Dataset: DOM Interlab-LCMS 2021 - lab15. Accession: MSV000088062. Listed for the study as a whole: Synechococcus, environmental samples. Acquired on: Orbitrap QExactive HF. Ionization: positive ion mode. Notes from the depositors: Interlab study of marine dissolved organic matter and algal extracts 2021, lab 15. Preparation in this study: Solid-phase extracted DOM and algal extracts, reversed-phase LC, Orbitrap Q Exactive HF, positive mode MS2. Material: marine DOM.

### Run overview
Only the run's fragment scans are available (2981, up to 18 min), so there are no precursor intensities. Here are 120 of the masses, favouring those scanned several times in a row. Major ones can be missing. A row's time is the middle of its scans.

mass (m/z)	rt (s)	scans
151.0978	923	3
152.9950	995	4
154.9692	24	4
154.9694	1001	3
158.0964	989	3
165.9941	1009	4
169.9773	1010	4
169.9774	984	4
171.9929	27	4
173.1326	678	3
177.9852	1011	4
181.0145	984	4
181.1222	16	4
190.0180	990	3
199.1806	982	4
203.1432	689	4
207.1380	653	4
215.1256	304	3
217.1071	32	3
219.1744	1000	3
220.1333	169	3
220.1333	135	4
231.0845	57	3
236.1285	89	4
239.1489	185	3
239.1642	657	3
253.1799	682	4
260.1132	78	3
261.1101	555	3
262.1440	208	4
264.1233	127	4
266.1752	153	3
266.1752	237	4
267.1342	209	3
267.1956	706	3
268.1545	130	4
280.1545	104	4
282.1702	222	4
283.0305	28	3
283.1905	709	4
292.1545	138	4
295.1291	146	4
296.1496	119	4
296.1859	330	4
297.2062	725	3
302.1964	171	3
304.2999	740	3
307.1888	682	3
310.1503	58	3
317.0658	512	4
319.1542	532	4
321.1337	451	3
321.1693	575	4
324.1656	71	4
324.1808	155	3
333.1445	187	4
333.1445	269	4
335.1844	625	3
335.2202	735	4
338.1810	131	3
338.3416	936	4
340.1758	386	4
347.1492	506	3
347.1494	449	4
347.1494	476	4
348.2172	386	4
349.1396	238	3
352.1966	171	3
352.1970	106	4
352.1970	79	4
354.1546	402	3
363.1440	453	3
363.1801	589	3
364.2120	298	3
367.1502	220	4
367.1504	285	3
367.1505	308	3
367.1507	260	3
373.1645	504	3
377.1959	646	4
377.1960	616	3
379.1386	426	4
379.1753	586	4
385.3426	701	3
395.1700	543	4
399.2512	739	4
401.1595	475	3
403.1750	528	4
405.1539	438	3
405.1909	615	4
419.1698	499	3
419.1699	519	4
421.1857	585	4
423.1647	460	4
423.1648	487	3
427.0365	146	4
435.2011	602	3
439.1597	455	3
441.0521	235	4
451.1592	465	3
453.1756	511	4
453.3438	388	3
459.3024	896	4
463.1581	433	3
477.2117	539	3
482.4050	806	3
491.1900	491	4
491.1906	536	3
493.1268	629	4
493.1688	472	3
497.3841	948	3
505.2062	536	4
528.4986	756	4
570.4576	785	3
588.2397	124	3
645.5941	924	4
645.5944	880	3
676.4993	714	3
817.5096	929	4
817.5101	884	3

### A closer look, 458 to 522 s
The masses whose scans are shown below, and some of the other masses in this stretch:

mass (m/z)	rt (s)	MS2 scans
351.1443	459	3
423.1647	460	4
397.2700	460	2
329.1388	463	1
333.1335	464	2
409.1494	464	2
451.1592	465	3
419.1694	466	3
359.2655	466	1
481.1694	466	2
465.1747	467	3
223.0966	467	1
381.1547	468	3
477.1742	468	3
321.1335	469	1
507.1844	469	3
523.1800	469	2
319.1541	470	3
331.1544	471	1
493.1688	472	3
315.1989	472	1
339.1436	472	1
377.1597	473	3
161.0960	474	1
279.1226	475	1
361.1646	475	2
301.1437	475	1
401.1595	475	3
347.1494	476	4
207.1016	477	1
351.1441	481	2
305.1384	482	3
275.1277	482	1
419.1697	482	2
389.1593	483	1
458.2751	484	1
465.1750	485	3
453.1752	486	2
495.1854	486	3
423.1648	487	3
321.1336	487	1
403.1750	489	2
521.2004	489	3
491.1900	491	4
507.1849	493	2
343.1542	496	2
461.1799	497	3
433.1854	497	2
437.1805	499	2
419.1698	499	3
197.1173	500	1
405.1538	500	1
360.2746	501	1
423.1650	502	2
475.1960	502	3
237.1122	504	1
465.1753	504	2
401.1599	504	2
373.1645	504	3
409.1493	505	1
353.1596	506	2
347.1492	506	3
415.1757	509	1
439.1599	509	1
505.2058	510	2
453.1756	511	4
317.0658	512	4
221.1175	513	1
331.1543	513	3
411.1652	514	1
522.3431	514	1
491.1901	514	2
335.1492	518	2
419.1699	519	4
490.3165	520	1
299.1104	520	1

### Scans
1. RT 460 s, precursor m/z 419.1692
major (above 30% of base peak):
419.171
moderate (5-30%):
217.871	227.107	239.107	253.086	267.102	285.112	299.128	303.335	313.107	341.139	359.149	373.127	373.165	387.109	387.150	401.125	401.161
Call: Best ion formula, uncertain: C22H27O8+.
Assigned peaks: 227.107: C15H15O2+ (C7H12O6 lost); 239.107: C16H15O2+ (C6H12O6 lost); 253.086: C16H13O3+ (C6H14O5 lost); 267.102: C17H15O3+ (C5H12O5 lost); 285.112: C17H17O4+ (C5H10O4 lost); 299.128: C18H19O4+ (C4H8O4 lost); 313.107: C18H17O5+ (C4H10O3 lost); 341.139: C20H21O5+ (C2H6O3 lost); 359.149: C20H23O6+ (C2H4O2 lost); 373.165: C21H25O6+ (CH2O2 lost); 401.161: C22H25O7+ (H2O lost); 419.171: C22H27O8+ (precursor)

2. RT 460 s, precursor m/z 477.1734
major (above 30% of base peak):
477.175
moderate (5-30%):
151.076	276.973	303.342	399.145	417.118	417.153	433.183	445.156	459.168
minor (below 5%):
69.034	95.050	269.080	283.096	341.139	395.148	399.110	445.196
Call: Best ion formula, uncertain: C22H30NaO10+.
Assigned peaks: 69.034: C4H5O+; 95.050: C6H7O+; 151.076: C9H11O2+; 269.080: C14H14NaO4+; 283.096: C15H16NaO4+ (C7H14O6 lost); 417.118: C19H22NaO9+ (C3H8O lost); 417.153: C20H26NaO8+ (C2H4O2 lost); 433.183: C21H30NaO8+ (CO2 lost); 477.175: C22H30NaO10+ (precursor)

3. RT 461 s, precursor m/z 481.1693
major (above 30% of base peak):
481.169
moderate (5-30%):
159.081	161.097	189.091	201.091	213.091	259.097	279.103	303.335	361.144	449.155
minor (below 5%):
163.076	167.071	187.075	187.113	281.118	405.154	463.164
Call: Unknown.

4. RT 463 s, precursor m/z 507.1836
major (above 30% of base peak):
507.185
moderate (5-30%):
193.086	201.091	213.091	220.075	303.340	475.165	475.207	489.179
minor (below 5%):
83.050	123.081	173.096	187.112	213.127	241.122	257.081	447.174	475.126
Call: Best ion formula, uncertain: C23H32NaO11+. A better scan would help confirm this.
Assigned peaks: 83.050: C5H7O+; 123.081: C8H11O+; 173.096: C12H13O+; 187.112: C13H15O+; 193.086: C11H13O3+; 201.091: C13H13O2+; 213.091: C14H13O2+; 220.075: C12H12O4+•; 241.122: C16H17O2+; 257.081: C15H13O4+; 507.185: C23H32NaO11+ (precursor)

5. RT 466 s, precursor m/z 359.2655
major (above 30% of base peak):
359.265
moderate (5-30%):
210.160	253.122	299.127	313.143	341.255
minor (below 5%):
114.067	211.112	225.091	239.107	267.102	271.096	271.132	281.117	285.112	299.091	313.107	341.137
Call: Precursor loses H2O to 341.255. Low-mass fragments fit 114.067 C4H8N3O+.

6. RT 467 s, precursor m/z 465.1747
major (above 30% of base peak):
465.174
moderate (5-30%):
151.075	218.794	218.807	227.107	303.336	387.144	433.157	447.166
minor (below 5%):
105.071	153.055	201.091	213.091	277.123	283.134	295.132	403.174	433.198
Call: Precursor loses H2O to 447.166. Low-mass fragments fit 105.071 C8H9+.

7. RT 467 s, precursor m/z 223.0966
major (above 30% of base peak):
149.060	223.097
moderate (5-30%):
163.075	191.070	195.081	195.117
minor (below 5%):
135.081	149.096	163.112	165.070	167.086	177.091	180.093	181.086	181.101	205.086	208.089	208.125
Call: Ion formula C12H15O4+; adduct and structure open.
Assigned peaks: 149.060: C9H9O2+ (C3H6O2 lost); 163.075: C10H11O2+ (C2H4O2 lost); 191.070: C11H11O3+ (CH4O lost); 223.097: C12H15O4+ (precursor)

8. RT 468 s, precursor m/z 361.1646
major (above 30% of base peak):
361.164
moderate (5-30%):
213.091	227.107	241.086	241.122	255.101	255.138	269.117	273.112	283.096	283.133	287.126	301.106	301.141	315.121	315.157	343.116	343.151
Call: Ion C20H25O6+, likely [M+H]+ of C20H24O6; structure open. A better scan would help confirm this.
Assigned peaks: 213.091: C14H13O2+ (C6H12O4 lost); 227.107: C15H15O2+ (C5H10O4 lost); 241.086: C15H13O3+ (C5H12O3 lost); 241.122: C16H17O2+ (C4H8O4 lost); 255.138: C17H19O2+ (C3H6O4 lost); 269.117: C17H17O3+ (C3H8O3 lost); 283.133: C18H19O3+ (C2H6O3 lost); 361.164: C20H25O6+ (precursor)

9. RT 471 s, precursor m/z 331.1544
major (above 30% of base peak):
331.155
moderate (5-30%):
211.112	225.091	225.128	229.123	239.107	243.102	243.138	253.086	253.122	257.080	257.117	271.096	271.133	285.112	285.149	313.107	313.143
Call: Ion formula C19H23O5+; adduct and structure open.
Assigned peaks: 211.112: C15H15O+ (C4H8O4 lost); 225.091: C15H13O2+ (C4H10O3 lost); 225.128: C16H17O+ (C3H6O4 lost); 229.123: C15H17O2+ (C4H6O3 lost); 239.107: C16H15O2+ (C3H8O3 lost); 243.102: C15H15O3+ (C4H8O2 lost); 243.138: C16H19O2+ (C3H4O3 lost); 253.086: C16H13O3+; 253.122: C17H17O2+ (C2H6O3 lost); 257.117: C16H17O3+ (C3H6O2 lost); 285.112: C17H17O4+ (C2H6O lost); 285.149: C18H21O3+ (CH2O2 lost); 331.155: C19H23O5+ (precursor)

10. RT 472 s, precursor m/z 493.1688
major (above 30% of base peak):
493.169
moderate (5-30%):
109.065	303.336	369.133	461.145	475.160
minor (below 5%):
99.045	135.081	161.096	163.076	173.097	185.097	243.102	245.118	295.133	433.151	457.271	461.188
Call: Best ion formula, uncertain: C22H30NaO11+.
Assigned peaks: 99.045: C5H7O2+; 109.065: C7H9O+; 135.081: C9H11O+; 161.096: C11H13O+; 163.076: C10H11O2+; 173.097: C12H13O+; 185.097: C13H13O+; 243.102: C15H15O3+; 245.118: C15H17O3+; 295.133: C19H19O3+; 369.133: C19H22NaO6+ (C3H8O5 lost); 461.145: C21H26NaO10+ (CH4O lost); 475.160: C22H28NaO10+ (H2O lost); 493.169: C22H30NaO11+ (precursor)

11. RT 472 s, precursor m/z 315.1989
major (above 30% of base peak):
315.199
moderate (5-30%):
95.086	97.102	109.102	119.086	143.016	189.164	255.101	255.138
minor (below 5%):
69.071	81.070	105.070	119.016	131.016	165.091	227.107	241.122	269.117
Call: Tentative formulas, best first: C17H31O3S+, score 0.87. Assuming C17H31O3S+: fragments: 189.164 C14H21+, 165.091 C10H13O2+, 143.016 C6H7O2S+, 131.016 C5H7O2S+, 119.086 C9H11+, 119.016 C4H7O2S+, 109.102 C8H13+, 105.070 C8H9+, 97.102 C7H13+, 95.086 C7H11+, 81.070 C6H9+, 69.071 C5H9+.

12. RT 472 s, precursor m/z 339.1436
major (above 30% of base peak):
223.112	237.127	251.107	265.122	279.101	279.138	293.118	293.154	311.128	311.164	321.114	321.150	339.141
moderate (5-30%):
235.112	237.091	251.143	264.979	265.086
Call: Ion formula C17H23O7+; adduct and structure open. This ion alone may not settle the call.

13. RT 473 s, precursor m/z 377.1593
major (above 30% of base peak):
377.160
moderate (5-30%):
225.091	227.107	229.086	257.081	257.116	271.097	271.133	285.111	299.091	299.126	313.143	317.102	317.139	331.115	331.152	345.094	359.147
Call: Ion C20H25O7+, likely [M+H]+ of C20H24O7; structure open.
Assigned peaks: 225.091: C15H13O2+ (C5H12O5 lost); 227.107: C15H15O2+ (C5H10O5 lost); 229.086: C14H13O3+ (C6H12O4 lost); 257.081: C15H13O4+ (C5H12O3 lost); 271.097: C16H15O4+ (C4H10O3 lost); 271.133: C17H19O3+ (C3H6O4 lost); 299.091: C17H15O5+; 317.102: C17H17O6+ (C3H8O lost); 317.139: C18H21O5+ (C2H4O2 lost); 377.160: C20H25O7+ (precursor)

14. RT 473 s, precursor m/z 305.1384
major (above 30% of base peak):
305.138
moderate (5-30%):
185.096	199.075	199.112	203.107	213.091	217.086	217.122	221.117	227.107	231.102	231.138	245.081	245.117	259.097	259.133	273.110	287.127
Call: Ion formula C17H21O5+; adduct and structure open.
Assigned peaks: 185.096: C13H13O+ (C4H8O4 lost); 199.075: C13H11O2+ (C4H10O3 lost); 199.112: C14H15O+ (C3H6O4 lost); 203.107: C13H15O2+ (C4H6O3 lost); 213.091: C14H13O2+ (C3H8O3 lost); 217.086: C13H13O3+ (C4H8O2 lost); 217.122: C14H17O2+ (C3H4O3 lost); 221.117: C13H17O3+ (C4H4O2 lost); 227.107: C15H15O2+ (C2H6O3 lost); 231.102: C14H15O3+ (C3H6O2 lost); 231.138: C15H19O2+ (C2H2O3 lost); 245.081: C14H13O4+ (C3H8O lost); 245.117: C15H17O3+ (C2H4O2 lost); 259.097: C15H15O4+ (C2H6O lost); 259.133: C16H19O3+ (CH2O2 lost); 305.138: C17H21O5+ (precursor)

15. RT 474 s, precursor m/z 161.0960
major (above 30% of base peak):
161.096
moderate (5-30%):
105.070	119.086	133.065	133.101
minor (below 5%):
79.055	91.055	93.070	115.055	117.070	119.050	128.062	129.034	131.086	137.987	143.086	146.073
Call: Ion formula C11H13O+; adduct and structure open.
Assigned peaks: 79.055: C6H7+ (C5H6O lost); 91.055: C7H7+ (C4H6O lost); 93.070: C7H9+ (C4H4O lost); 105.070: C8H9+ (C3H4O lost); 115.055: C9H7+ (C2H6O lost); 117.070: C9H9+ (C2H4O lost); 119.050: C8H7O+ (C3H6 lost); 119.086: C9H11+ (C2H2O lost); 131.086: C10H11+ (CH2O lost); 133.065: C9H9O+ (C2H4 lost); 133.101: C10H13+ (CO lost); 143.086: C11H11+ (H2O lost); 146.073: C10H10O+•; 161.096: C11H13O+ (precursor)

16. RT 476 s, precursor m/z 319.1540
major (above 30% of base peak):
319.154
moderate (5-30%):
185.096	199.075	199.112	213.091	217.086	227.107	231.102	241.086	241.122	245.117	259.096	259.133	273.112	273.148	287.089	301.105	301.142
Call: Ion formula C18H23O5+; adduct and structure open.
Assigned peaks: 185.096: C13H13O+ (C5H10O4 lost); 199.075: C13H11O2+ (C5H12O3 lost); 199.112: C14H15O+ (C4H8O4 lost); 213.091: C14H13O2+ (C4H10O3 lost); 217.086: C13H13O3+ (C5H10O2 lost); 227.107: C15H15O2+ (C3H8O3 lost); 231.102: C14H15O3+ (C4H8O2 lost); 241.086: C15H13O3+; 241.122: C16H17O2+ (C2H6O3 lost); 245.117: C15H17O3+ (C3H6O2 lost); 259.096: C15H15O4+ (C3H8O lost); 259.133: C16H19O3+ (C2H4O2 lost); 273.112: C16H17O4+ (C2H6O lost); 273.148: C17H21O3+ (CH2O2 lost); 319.154: C18H23O5+ (precursor)

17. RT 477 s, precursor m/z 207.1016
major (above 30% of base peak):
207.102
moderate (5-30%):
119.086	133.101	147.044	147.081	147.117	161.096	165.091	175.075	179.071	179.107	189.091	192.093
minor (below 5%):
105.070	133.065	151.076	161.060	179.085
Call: Ion formula C12H15O3+; adduct and structure open.
Assigned peaks: 105.070: C8H9+ (C4H6O3 lost); 119.086: C9H11+ (C3H4O3 lost); 133.065: C9H9O+ (C3H6O2 lost); 133.101: C10H13+ (C2H2O3 lost); 147.044: C9H7O2+ (C3H8O lost); 147.081: C10H11O+ (C2H4O2 lost); 151.076: C9H11O2+ (C3H4O lost); 161.060: C10H9O2+ (C2H6O lost); 161.096: C11H13O+ (CH2O2 lost); 165.091: C10H13O2+ (C2H2O lost); 175.075: C11H11O2+ (CH4O lost); 179.071: C10H11O3+ (C2H4 lost); 179.107: C11H15O2+ (CO lost); 189.091: C12H13O2+ (H2O lost); 207.102: C12H15O3+ (precursor)

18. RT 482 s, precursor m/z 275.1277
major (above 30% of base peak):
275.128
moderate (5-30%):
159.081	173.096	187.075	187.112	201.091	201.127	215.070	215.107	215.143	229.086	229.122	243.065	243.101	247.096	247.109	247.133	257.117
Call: Ion formula C16H19O4+; adduct and structure open.
Assigned peaks: 159.081: C11H11O+ (C5H8O3 lost); 173.096: C12H13O+ (C4H6O3 lost); 187.075: C12H11O2+ (C4H8O2 lost); 187.112: C13H15O+ (C3H4O3 lost); 201.091: C13H13O2+ (C3H6O2 lost); 201.127: C14H17O+ (C2H2O3 lost); 215.070: C13H11O3+ (C3H8O lost); 215.107: C14H15O2+ (C2H4O2 lost); 229.086: C14H13O3+ (C2H6O lost); 229.122: C15H17O2+ (CH2O2 lost); 243.101: C15H15O3+ (CH4O lost); 247.133: C15H19O3+ (CO lost); 257.117: C16H17O3+ (H2O lost); 275.128: C16H19O4+ (precursor)

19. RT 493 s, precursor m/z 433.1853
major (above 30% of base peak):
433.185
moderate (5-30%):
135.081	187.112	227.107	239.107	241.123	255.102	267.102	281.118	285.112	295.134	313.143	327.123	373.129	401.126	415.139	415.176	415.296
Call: Ion formula C23H29O8+; adduct and structure open.
Assigned peaks: 135.081: C9H11O+; 187.112: C13H15O+; 227.107: C15H15O2+; 239.107: C16H15O2+ (C7H14O6 lost); 241.123: C16H17O2+ (C7H12O6 lost); 255.102: C16H15O3+ (C7H14O5 lost); 267.102: C17H15O3+ (C6H14O5 lost); 281.118: C18H17O3+ (C5H12O5 lost); 285.112: C17H17O4+ (C6H12O4 lost); 295.134: C19H19O3+ (C4H10O5 lost); 313.143: C19H21O4+ (C4H8O4 lost); 327.123: C19H19O5+ (C4H10O3 lost); 373.129: C20H21O7+ (C3H8O lost); 415.176: C23H27O7+ (H2O lost); 433.185: C23H29O8+ (precursor)

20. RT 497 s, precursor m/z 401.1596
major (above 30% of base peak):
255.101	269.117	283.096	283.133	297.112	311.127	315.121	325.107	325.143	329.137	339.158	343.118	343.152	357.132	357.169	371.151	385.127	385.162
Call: Ion formula C22H25O7+; adduct and structure open. This ion alone may not settle the call.
Assigned peaks: 255.101: C16H15O3+ (C6H10O4 lost); 297.112: C18H17O4+ (C4H8O3 lost); 325.107: C19H17O5+ (C3H8O2 lost); 343.118: C19H19O6+ (C3H6O lost); 371.151: C21H23O6+ (CH2O lost)

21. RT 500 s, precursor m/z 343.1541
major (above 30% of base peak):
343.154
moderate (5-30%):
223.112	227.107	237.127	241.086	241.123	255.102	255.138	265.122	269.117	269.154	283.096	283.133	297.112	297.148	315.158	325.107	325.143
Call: Ion formula C20H23O5+; adduct and structure open.
Assigned peaks: 223.112: C16H15O+ (C4H8O4 lost); 227.107: C15H15O2+ (C5H8O3 lost); 237.127: C17H17O+ (C3H6O4 lost); 241.086: C15H13O3+ (C5H10O2 lost); 241.123: C16H17O2+ (C4H6O3 lost); 255.102: C16H15O3+ (C4H8O2 lost); 255.138: C17H19O2+ (C3H4O3 lost); 265.122: C18H17O2+ (C2H6O3 lost); 269.117: C17H17O3+ (C3H6O2 lost); 269.154: C18H21O2+ (C2H2O3 lost); 283.133: C18H19O3+ (C2H4O2 lost); 297.112: C18H17O4+ (C2H6O lost); 297.148: C19H21O3+ (CH2O2 lost); 343.154: C20H23O5+ (precursor)

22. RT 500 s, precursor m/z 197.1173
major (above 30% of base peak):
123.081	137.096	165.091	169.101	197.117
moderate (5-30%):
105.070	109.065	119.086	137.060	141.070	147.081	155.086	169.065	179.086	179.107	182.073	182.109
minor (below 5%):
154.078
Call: Ion formula C11H17O3+; adduct and structure open.
Assigned peaks: 105.070: C8H9+ (C3H8O3 lost); 109.065: C7H9O+ (C4H8O2 lost); 119.086: C9H11+ (C2H6O3 lost); 123.081: C8H11O+ (C3H6O2 lost); 137.060: C8H9O2+ (C3H8O lost); 137.096: C9H13O+ (C2H4O2 lost); 147.081: C10H11O+; 165.091: C10H13O2+ (CH4O lost); 179.107: C11H15O2+ (H2O lost); 197.117: C11H17O3+ (precursor)

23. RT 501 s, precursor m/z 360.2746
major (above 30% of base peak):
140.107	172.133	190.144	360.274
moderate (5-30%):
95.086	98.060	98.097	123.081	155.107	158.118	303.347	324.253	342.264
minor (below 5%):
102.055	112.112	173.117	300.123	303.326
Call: Ion C19H38NO5+, likely [M+H]+ of C19H37NO5; structure open.
Assigned peaks: 95.086: C7H11+; 98.060: C5H8NO+; 98.097: C6H12N+; 123.081: C8H11O+; 140.107: C8H14NO+; 155.107: C9H15O2+; 158.118: C8H16NO2+; 172.133: C9H18NO2+ (C10H20O3 lost); 190.144: C9H20NO3+ (C10H18O2 lost); 342.264: C19H36NO4+ (H2O lost); 360.274: C19H38NO5+ (precursor)

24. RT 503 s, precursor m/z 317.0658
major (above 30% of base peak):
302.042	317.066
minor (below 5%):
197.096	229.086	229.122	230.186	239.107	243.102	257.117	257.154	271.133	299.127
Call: Ion formula C16H13O7+; adduct and structure open. Likely class: Flavonoids.
Assigned peaks: 302.042: C15H10O7+•; 317.066: C16H13O7+ (precursor)

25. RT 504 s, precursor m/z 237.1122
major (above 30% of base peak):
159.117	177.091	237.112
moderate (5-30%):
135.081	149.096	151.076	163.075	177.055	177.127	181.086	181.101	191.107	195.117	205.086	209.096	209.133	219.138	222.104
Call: Ion formula C13H17O4+; adduct and structure open.
Assigned peaks: 135.081: C9H11O+ (C4H6O3 lost); 149.096: C10H13O+ (C3H4O3 lost); 151.076: C9H11O2+ (C4H6O2 lost); 159.117: C12H15+ (CH2O4 lost); 163.075: C10H11O2+ (C3H6O2 lost); 177.055: C10H9O3+ (C3H8O lost); 177.091: C11H13O2+ (C2H4O2 lost); 181.086: C10H13O3+ (C3H4O lost); 191.107: C12H15O2+ (CH2O2 lost); 205.086: C12H13O3+ (CH4O lost); 237.112: C13H17O4+ (precursor)

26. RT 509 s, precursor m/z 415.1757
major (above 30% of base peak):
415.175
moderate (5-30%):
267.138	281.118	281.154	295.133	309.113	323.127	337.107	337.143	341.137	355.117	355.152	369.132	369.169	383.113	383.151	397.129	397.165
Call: Ion formula C23H27O7+; adduct and structure open.
Assigned peaks: 267.138: C18H19O2+ (C5H8O5 lost); 281.118: C18H17O3+ (C5H10O4 lost); 281.154: C19H21O2+ (C4H6O5 lost); 295.133: C19H19O3+ (C4H8O4 lost); 309.113: C19H17O4+ (C4H10O3 lost); 337.107: C20H17O5+; 337.143: C21H21O4+ (C2H6O3 lost); 369.169: C22H25O5+ (CH2O2 lost); 383.151: C22H23O6+ (CH4O lost); 397.165: C23H25O6+ (H2O lost); 415.175: C23H27O7+ (precursor)

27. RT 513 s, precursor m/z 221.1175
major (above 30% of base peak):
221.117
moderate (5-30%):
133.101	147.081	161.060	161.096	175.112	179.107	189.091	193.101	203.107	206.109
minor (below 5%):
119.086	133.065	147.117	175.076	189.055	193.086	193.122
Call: Ion formula C13H17O3+; adduct and structure open.
Assigned peaks: 119.086: C9H11+ (C4H6O3 lost); 133.065: C9H9O+ (C4H8O2 lost); 133.101: C10H13+ (C3H4O3 lost); 147.081: C10H11O+ (C3H6O2 lost); 147.117: C11H15+ (C2H2O3 lost); 161.060: C10H9O2+ (C3H8O lost); 161.096: C11H13O+ (C2H4O2 lost); 175.076: C11H11O2+ (C2H6O lost); 175.112: C12H15O+ (CH2O2 lost); 179.107: C11H15O2+ (C2H2O lost); 189.091: C12H13O2+ (CH4O lost); 193.086: C11H13O3+ (C2H4 lost); 193.122: C12H17O2+ (CO lost); 203.107: C13H15O2+ (H2O lost); 221.117: C13H17O3+ (precursor)

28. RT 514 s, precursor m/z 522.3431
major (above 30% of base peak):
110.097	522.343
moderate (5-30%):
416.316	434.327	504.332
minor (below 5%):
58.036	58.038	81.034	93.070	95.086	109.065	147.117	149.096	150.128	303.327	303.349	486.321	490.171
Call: Ion formula C29H48NO7+; adduct and structure open.
Assigned peaks: 93.070: C7H9+; 110.097: C7H12N+; 416.316: C26H42NO3+ (C3H6O4 lost); 434.327: C26H44NO4+ (C3H4O3 lost); 504.332: C29H46NO6+ (H2O lost); 522.343: C29H48NO7+ (precursor)

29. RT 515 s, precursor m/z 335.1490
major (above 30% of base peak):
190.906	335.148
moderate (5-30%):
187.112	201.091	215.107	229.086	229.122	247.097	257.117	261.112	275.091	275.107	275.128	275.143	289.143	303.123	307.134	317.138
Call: Precursor loses CH4O to 303.123, CH2O2 to 289.143, C2H4O2 to 275.128.

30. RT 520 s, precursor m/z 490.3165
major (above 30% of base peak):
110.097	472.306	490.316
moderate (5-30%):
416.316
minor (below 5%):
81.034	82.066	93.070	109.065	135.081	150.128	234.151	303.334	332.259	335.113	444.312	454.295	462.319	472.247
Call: Ion formula C28H44NO6+; adduct and structure open.
Assigned peaks: 110.097: C7H12N+; 150.128: C10H16N+; 416.316: C26H42NO3+ (C2H2O3 lost); 454.295: C28H40NO4+ (2 H2O lost); 472.306: C28H42NO5+ (H2O lost); 490.316: C28H44NO6+ (precursor)

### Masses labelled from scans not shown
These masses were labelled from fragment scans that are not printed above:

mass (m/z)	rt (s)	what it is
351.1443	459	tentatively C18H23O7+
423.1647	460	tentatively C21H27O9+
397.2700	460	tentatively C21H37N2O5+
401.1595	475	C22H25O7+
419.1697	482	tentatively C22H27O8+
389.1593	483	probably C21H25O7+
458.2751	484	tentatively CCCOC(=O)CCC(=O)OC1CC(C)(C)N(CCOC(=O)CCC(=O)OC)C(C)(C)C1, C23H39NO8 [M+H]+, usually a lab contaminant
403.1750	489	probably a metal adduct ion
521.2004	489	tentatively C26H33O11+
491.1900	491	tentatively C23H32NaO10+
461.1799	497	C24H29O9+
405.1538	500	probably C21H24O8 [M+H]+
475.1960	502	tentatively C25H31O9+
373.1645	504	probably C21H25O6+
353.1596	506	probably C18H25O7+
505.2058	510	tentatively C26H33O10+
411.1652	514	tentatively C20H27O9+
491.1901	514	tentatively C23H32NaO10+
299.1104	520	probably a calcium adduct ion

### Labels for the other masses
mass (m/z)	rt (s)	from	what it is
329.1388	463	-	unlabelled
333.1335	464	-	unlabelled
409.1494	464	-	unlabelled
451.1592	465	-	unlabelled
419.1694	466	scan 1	tentatively C22H27O8+
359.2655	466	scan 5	unlabelled
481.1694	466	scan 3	unlabelled
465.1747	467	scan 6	unlabelled
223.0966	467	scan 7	C12H15O4+
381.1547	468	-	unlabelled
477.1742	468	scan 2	tentatively C22H30NaO10+
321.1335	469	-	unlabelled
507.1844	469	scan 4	tentatively C23H32NaO11+
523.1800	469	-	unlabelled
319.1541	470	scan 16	C18H23O5+
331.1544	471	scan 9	C19H23O5+
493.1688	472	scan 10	tentatively C22H30NaO11+
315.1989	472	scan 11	unlabelled
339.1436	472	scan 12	probably C17H23O7+
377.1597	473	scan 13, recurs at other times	probably C20H24O7 [M+H]+ (perhaps background, or a peak's tail)
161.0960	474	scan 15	C11H13O+
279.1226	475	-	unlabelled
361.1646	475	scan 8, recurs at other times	probably C20H24O6 [M+H]+ (perhaps background, or a peak's tail)
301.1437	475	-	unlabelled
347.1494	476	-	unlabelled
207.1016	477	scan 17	C12H15O3+
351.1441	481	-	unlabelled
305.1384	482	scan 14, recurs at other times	C17H21O5+ (perhaps background, or a peak's tail)
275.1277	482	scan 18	C16H19O4+
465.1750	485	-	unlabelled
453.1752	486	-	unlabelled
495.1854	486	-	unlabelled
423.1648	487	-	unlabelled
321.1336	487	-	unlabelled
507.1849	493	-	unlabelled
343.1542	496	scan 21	C20H23O5+
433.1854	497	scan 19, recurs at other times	C23H29O8+ (perhaps background, or a peak's tail)
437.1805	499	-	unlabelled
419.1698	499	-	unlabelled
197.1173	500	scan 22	C11H17O3+
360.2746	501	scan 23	probably C19H37NO5 [M+H]+
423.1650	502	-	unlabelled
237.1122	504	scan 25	C13H17O4+
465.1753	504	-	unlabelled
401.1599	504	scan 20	probably C22H25O7+
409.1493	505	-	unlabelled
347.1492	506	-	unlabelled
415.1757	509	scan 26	C23H27O7+
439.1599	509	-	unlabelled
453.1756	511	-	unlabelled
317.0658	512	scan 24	C16H13O7+
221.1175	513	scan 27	C13H17O3+
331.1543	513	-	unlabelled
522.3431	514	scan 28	C29H48NO7+
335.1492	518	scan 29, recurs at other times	unlabelled (perhaps background, or a peak's tail)
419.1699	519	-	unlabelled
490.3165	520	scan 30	C28H44NO6+